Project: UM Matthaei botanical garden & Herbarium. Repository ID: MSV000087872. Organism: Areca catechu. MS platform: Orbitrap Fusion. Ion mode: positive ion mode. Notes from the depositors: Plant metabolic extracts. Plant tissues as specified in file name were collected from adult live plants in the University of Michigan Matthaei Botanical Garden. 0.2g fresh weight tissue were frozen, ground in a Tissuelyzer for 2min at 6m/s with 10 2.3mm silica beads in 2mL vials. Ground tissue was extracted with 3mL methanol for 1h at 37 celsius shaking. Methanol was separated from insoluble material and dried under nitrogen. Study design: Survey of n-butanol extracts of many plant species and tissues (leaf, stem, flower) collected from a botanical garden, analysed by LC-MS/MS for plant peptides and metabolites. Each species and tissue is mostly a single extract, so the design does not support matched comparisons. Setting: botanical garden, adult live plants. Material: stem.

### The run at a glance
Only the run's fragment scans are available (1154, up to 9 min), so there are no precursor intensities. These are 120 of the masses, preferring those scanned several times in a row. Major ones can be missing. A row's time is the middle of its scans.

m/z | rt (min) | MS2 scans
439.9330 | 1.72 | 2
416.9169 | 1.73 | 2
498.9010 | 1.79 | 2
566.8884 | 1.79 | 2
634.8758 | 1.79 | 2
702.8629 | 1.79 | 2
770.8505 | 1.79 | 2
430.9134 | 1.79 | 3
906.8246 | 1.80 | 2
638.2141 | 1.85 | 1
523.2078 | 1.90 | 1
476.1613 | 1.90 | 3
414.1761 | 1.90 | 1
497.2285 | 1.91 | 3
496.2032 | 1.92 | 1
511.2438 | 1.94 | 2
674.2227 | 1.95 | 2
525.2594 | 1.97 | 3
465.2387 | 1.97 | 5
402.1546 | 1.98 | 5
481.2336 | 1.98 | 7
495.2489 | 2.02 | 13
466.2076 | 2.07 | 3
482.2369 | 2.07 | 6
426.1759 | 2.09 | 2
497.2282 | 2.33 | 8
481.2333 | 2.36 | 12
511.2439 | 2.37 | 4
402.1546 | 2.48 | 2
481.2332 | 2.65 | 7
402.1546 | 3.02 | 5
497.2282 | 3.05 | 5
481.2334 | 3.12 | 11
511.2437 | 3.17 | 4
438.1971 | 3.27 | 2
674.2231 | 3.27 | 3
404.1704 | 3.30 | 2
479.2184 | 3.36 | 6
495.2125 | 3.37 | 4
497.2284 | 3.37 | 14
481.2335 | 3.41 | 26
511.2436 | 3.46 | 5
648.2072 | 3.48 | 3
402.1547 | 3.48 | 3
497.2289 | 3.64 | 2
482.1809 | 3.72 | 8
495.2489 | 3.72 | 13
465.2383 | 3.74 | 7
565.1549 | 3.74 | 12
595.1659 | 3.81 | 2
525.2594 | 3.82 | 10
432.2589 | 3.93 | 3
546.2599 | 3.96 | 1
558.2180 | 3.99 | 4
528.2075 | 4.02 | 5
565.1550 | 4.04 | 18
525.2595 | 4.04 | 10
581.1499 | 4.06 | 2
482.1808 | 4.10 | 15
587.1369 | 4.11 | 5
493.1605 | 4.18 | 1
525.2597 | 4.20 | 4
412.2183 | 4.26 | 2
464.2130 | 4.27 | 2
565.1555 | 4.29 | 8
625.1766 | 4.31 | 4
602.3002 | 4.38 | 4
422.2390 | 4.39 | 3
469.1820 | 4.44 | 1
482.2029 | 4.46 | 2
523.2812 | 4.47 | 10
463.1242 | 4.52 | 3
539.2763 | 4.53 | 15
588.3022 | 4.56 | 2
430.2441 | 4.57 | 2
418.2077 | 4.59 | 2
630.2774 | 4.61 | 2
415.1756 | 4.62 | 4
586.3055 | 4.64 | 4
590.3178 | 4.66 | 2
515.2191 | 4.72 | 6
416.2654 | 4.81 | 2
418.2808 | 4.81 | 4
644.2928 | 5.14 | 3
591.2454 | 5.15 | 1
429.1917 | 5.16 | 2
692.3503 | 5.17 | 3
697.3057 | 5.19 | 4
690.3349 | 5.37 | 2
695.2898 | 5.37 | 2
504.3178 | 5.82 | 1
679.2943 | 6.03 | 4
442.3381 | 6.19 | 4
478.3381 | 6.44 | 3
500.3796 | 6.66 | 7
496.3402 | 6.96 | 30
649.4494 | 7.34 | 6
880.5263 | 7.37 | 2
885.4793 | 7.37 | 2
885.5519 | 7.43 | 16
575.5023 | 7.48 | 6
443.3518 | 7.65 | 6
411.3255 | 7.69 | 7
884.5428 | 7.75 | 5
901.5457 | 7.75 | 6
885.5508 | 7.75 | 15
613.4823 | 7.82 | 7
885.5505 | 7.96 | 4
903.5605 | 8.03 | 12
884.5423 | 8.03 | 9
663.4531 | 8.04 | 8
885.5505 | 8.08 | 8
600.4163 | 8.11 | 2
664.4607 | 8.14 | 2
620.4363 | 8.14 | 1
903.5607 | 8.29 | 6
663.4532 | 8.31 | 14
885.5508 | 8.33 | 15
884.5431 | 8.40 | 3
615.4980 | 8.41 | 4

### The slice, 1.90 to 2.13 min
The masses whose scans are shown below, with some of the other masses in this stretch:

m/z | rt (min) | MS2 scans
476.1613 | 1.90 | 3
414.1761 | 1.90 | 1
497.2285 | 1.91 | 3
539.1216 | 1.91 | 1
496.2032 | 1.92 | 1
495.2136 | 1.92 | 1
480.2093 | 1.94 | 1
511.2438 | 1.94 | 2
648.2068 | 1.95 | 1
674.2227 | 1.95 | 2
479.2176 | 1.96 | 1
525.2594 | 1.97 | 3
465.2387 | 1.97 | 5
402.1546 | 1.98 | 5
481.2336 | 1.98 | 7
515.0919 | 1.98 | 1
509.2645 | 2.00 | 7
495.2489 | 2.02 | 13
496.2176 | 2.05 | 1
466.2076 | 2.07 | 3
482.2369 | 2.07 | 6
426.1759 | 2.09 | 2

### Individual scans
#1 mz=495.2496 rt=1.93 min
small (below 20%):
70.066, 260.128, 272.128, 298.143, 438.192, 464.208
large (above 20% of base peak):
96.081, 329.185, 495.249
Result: Best ion formula, uncertain: C28H35N2O6+. Estimated probability 0.77.
Peak formulas, by exact mass:
- 70.066 C4H8N+
- 96.081 C6H10N+
- 272.128 C16H18NO3+
- 329.185 C19H25N2O3+
- 438.192 C25H28NO6+ (C3H7N lost)
- 495.249 C28H35N2O6+ (precursor)

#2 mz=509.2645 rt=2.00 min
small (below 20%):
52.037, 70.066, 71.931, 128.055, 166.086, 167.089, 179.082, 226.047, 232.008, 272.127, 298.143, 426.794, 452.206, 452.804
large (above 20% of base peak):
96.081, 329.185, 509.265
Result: Best ion formula, uncertain: C29H37N2O6+. Estimated probability 0.77.
Peak formulas, by exact mass:
- 70.066 C4H8N+
- 96.081 C6H10N+
- 272.127 C16H18NO3+
- 329.185 C19H25N2O3+
- 452.206 C26H30NO6+ (C3H7N lost)
- 509.265 C29H37N2O6+ (precursor)

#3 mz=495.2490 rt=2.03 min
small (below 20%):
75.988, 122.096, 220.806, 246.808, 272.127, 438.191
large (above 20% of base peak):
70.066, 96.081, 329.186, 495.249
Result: Best ion formula, uncertain: C28H35N2O6+. Estimated probability 0.77.
Peak formulas, by exact mass:
- 70.066 C4H8N+
- 96.081 C6H10N+
- 272.127 C16H18NO3+
- 329.186 C19H25N2O3+
- 438.191 C25H28NO6+ (C3H7N lost)
- 495.249 C28H35N2O6+ (precursor)

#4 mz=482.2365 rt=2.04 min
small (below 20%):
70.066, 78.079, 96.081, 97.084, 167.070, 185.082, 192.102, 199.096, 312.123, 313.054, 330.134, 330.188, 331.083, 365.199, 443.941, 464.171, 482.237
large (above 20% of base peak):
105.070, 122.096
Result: Fragments with one fitting formula: 122.096 C8H12N+, 105.070 C8H9+. Candidate ion formulas, none certain: C28H36NO4S+, score 0.20. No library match.

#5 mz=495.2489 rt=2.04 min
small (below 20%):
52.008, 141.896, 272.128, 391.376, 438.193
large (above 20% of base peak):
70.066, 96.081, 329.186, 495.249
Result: Best ion formula, uncertain: C28H35N2O6+. Estimated probability 0.77.
Peak formulas, by exact mass:
- 70.066 C4H8N+
- 96.081 C6H10N+
- 272.128 C16H18NO3+
- 329.186 C19H25N2O3+
- 438.193 C25H28NO6+ (C3H7N lost)
- 495.249 C28H35N2O6+ (precursor)

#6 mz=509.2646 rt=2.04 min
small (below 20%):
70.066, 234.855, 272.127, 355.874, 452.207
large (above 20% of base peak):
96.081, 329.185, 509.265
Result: Likely formula C29H36N2O6 ([M+H]+, ion C29H37N2O6+). Estimated probability 0.70.
Peak formulas, by exact mass:
- 70.066 C4H8N+
- 96.081 C6H10N+
- 329.185 C19H25N2O3+
- 452.207 C26H30NO6+ (C3H7N lost)
- 509.265 C29H37N2O6+ (precursor)

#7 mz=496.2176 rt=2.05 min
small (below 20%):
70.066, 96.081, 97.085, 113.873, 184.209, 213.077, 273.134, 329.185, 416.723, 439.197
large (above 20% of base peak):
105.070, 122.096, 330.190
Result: Best ion formula, uncertain: C24H34NO10+. Estimated probability 0.76.
Peak formulas, by exact mass:
- 96.081 C6H10N+
- 105.070 C8H9+
- 122.096 C8H12N+
- 213.077 C10H13O5+
- 439.197 C22H31O9+ (C2H3NO lost)

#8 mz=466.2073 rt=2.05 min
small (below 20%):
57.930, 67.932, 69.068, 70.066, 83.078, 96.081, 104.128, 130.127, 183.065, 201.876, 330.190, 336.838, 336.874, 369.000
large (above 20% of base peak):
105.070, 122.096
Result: Candidate ion formulas, none certain: C23H32NO9+, score 0.61. Assuming C23H32NO9+: assigned product ions: 183.065 C9H11O4+, 105.070 C8H9+. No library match.

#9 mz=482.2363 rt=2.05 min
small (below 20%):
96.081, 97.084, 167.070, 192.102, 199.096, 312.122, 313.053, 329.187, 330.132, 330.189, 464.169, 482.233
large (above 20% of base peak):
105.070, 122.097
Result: Candidate ion formulas, none certain: C22H37NNaO9+, score 0.54; C28H36NO4S+, score 0.45. If right, neutral C22H37NO9, [M+Na]+. Assuming C22H37NNaO9+: assigned product ions: 199.096 C10H15O4+, 167.070 C9H11O3+, 122.097 C8H12N+, 105.070 C8H9+. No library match.

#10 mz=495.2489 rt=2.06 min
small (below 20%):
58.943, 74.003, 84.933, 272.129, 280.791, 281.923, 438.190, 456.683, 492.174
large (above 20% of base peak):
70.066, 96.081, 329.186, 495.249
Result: Best ion formula, uncertain: C28H35N2O6+. Estimated probability 0.77.
Peak formulas, by exact mass:
- 70.066 C4H8N+
- 96.081 C6H10N+
- 272.129 C16H18NO3+
- 329.186 C19H25N2O3+
- 438.190 C25H28NO6+ (C3H7N lost)
- 495.249 C28H35N2O6+ (precursor)

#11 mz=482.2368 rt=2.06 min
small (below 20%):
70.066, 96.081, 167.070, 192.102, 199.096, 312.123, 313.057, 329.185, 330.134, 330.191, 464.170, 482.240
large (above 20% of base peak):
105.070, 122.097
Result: Fragments with one fitting formula: 122.097 C8H12N+, 105.070 C8H9+. No confident formula. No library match.

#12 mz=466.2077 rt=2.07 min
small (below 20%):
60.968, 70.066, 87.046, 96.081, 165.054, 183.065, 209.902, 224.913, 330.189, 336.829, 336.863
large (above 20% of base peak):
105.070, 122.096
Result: Candidate ion formulas, none certain: C23H32NO9+, score 0.68. If right, neutral C23H28O9, [M+NH4]+. Assuming C23H32NO9+: fragment formulas: 183.065 C9H11O4+, 105.070 C8H9+. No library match.

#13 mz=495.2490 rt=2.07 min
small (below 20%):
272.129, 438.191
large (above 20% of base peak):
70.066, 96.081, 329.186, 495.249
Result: Best ion formula, uncertain: C28H35N2O6+. Estimated probability 0.77.
Peak formulas, by exact mass:
- 70.066 C4H8N+
- 96.081 C6H10N+
- 272.129 C16H18NO3+
- 329.186 C19H25N2O3+
- 438.191 C25H28NO6+ (C3H7N lost)
- 495.249 C28H35N2O6+ (precursor)

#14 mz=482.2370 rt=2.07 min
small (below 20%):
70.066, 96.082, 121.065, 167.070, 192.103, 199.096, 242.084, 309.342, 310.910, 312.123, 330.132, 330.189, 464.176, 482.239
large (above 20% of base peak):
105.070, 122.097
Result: Best ion formula, uncertain: C27H33N2O6+. What was isolated is the M+1 isotope of that ion. Estimated probability 0.82.

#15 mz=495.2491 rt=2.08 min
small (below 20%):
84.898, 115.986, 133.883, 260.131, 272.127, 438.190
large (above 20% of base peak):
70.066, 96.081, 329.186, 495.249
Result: Best ion formula, uncertain: C28H35N2O6+. Estimated probability 0.77.
Peak formulas, by exact mass:
- 70.066 C4H8N+
- 96.081 C6H10N+
- 329.186 C19H25N2O3+
- 438.190 C25H28NO6+ (C3H7N lost)
- 495.249 C28H35N2O6+ (precursor)

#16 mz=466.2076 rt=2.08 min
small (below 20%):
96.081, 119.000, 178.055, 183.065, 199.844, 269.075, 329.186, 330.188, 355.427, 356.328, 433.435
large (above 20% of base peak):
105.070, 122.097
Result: Fragments with one fitting formula: 122.097 C8H12N+, 105.070 C8H9+. No confident formula. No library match.

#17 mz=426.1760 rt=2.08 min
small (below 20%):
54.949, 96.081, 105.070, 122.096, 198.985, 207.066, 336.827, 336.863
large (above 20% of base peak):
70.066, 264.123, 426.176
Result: The ion is C20H28NO9+. Estimated probability 0.93.
Peak formulas, by exact mass:
- 70.066 C4H8N+
- 96.081 C6H10N+
- 105.070 C8H9+
- 122.096 C8H12N+
- 207.066 C11H11O4+
- 264.123 C14H18NO4+
- 426.176 C20H28NO9+ (precursor)

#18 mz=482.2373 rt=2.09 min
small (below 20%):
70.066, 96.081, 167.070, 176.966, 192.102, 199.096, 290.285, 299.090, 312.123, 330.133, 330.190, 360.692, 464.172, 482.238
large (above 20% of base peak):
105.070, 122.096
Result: Best ion formula, uncertain: C27H33N2O6+. What was isolated is the M+1 isotope of that ion. Estimated probability 0.81.

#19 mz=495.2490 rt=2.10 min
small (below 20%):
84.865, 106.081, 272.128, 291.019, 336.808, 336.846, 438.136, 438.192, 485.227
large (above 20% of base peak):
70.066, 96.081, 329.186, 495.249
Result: Best ion formula, uncertain: C28H35N2O6+. Estimated probability 0.77.
Peak formulas, by exact mass:
- 70.066 C4H8N+
- 96.081 C6H10N+
- 272.128 C16H18NO3+
- 329.186 C19H25N2O3+
- 438.192 C25H28NO6+ (C3H7N lost)
- 495.249 C28H35N2O6+ (precursor)

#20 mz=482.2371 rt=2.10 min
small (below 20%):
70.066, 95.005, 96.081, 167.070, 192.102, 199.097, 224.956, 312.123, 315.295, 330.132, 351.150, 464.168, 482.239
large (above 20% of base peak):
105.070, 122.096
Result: Fragments with one fitting formula: 122.096 C8H12N+, 105.070 C8H9+, 96.081 C6H10N+, 70.066 C4H8N+. No confident formula. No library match.

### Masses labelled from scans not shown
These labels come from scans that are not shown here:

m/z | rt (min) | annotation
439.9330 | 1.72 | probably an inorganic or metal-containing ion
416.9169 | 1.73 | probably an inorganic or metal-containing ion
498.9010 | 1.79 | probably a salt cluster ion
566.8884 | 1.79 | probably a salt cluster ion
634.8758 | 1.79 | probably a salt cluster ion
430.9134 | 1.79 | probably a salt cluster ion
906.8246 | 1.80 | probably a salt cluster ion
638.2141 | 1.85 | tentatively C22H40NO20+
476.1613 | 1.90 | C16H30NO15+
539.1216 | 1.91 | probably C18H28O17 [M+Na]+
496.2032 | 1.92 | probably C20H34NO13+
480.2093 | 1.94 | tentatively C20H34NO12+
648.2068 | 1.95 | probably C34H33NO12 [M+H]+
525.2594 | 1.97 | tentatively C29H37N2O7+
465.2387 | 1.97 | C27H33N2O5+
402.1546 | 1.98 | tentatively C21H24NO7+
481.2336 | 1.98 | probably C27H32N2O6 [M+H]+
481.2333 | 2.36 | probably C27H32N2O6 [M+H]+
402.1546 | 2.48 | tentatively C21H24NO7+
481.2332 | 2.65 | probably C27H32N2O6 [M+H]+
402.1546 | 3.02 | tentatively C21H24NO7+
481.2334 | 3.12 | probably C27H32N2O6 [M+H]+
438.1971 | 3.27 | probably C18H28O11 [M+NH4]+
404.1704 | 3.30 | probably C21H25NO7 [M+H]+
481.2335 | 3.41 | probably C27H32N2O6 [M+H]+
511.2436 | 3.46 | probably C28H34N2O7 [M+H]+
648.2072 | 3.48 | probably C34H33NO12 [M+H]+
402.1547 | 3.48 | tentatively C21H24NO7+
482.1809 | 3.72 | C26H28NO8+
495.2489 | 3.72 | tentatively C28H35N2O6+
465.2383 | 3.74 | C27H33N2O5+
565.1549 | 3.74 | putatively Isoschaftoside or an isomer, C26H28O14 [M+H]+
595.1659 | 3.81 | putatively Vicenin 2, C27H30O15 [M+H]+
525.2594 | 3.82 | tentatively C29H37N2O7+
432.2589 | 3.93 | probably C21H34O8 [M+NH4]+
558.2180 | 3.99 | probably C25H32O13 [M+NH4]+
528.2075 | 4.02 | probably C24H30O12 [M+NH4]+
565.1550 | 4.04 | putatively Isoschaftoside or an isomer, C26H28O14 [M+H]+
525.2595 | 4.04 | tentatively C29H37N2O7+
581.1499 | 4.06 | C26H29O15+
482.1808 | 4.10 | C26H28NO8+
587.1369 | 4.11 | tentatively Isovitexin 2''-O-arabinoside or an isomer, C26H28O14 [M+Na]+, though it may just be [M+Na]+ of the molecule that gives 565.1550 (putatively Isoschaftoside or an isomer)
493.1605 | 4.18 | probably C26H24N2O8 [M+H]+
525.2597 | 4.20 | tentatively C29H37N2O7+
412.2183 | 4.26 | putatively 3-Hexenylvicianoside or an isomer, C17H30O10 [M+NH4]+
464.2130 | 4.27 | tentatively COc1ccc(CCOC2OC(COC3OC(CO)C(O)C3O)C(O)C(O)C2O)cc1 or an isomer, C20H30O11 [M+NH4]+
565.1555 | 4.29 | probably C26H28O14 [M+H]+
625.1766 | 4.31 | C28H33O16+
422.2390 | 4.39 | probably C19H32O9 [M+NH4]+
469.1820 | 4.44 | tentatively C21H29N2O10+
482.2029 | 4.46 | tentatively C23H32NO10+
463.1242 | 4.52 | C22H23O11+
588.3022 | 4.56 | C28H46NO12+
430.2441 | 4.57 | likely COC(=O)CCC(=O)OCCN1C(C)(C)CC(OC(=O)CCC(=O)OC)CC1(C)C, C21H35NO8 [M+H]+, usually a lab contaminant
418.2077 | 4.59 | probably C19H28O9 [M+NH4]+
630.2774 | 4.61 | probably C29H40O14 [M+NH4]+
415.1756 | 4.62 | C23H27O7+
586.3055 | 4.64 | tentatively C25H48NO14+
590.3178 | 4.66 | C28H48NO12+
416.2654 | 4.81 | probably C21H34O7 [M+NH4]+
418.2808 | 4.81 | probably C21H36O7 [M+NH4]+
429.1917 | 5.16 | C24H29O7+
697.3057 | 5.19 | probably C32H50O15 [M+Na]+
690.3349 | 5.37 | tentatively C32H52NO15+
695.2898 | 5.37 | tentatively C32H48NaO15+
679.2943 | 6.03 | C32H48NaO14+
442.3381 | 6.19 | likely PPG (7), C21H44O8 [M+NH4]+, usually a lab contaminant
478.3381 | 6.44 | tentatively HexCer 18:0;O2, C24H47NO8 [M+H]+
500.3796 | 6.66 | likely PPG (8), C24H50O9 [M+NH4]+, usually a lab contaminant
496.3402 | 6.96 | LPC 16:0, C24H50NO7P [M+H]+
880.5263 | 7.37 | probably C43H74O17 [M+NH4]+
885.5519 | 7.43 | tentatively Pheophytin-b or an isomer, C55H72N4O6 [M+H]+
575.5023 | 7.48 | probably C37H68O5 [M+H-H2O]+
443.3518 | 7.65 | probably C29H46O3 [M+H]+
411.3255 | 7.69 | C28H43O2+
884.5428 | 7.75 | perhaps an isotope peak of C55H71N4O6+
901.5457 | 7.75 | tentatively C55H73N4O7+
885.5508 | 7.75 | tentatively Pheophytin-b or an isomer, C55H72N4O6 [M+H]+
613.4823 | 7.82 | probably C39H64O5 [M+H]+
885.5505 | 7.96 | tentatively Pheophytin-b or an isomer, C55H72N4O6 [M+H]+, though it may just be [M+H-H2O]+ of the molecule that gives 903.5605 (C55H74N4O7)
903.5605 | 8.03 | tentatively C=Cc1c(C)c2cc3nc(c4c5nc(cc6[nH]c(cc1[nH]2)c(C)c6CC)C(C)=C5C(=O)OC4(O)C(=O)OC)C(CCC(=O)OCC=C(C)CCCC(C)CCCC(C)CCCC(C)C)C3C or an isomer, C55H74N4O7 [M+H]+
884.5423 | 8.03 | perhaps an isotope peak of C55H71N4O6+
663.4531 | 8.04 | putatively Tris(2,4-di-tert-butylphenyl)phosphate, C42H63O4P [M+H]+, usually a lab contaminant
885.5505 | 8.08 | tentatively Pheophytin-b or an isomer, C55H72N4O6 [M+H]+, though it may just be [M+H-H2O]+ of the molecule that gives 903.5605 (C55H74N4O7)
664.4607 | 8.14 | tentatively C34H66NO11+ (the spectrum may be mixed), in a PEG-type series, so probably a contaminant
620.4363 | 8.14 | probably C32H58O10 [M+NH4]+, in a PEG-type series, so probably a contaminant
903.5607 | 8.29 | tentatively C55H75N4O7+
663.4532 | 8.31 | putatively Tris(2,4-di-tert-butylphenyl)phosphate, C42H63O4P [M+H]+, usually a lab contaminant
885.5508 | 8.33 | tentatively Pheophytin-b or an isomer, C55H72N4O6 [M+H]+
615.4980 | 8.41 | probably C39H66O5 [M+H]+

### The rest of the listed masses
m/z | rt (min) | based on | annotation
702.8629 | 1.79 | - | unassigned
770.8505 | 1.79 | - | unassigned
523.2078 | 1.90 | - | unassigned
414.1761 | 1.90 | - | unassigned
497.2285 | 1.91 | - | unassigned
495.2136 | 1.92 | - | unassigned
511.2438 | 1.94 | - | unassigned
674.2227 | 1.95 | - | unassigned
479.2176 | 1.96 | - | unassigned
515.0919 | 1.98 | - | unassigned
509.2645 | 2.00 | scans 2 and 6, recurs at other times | probably C29H36N2O6 [M+H]+ (perhaps background, or a peak's tail)
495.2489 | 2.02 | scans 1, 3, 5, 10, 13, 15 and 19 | tentatively C28H35N2O6+
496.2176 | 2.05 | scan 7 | tentatively C24H34NO10+
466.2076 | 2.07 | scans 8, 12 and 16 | unassigned
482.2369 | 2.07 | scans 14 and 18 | perhaps an isotope peak of C27H33N2O6+
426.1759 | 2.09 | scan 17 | C20H28NO9+
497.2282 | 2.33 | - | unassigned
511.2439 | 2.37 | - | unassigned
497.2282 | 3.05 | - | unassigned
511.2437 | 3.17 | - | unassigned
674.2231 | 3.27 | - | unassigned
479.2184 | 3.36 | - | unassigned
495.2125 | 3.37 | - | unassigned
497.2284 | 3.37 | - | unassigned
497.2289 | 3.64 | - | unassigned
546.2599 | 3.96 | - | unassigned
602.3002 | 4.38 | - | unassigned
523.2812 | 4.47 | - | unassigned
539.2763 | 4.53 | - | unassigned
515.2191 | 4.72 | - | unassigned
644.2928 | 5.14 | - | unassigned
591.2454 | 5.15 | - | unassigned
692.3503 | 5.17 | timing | probably [M+NH4]+ of the molecule that gives 697.3057 (C32H50O15)
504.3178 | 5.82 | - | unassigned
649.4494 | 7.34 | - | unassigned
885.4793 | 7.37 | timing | probably [M+Na]+ of the molecule that gives 880.5263 (C43H74O17)
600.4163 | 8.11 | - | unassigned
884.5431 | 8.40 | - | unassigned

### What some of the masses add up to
- At 5.19 min, 2 masses probably come from one molecule, C32H50O15: 697.3057 [M+Na]+ and 692.3503 [M+NH4]+.
- At 7.37 min, 2 masses probably come from one molecule, C43H74O17: 880.5263 [M+NH4]+ and 885.4793 [M+Na]+.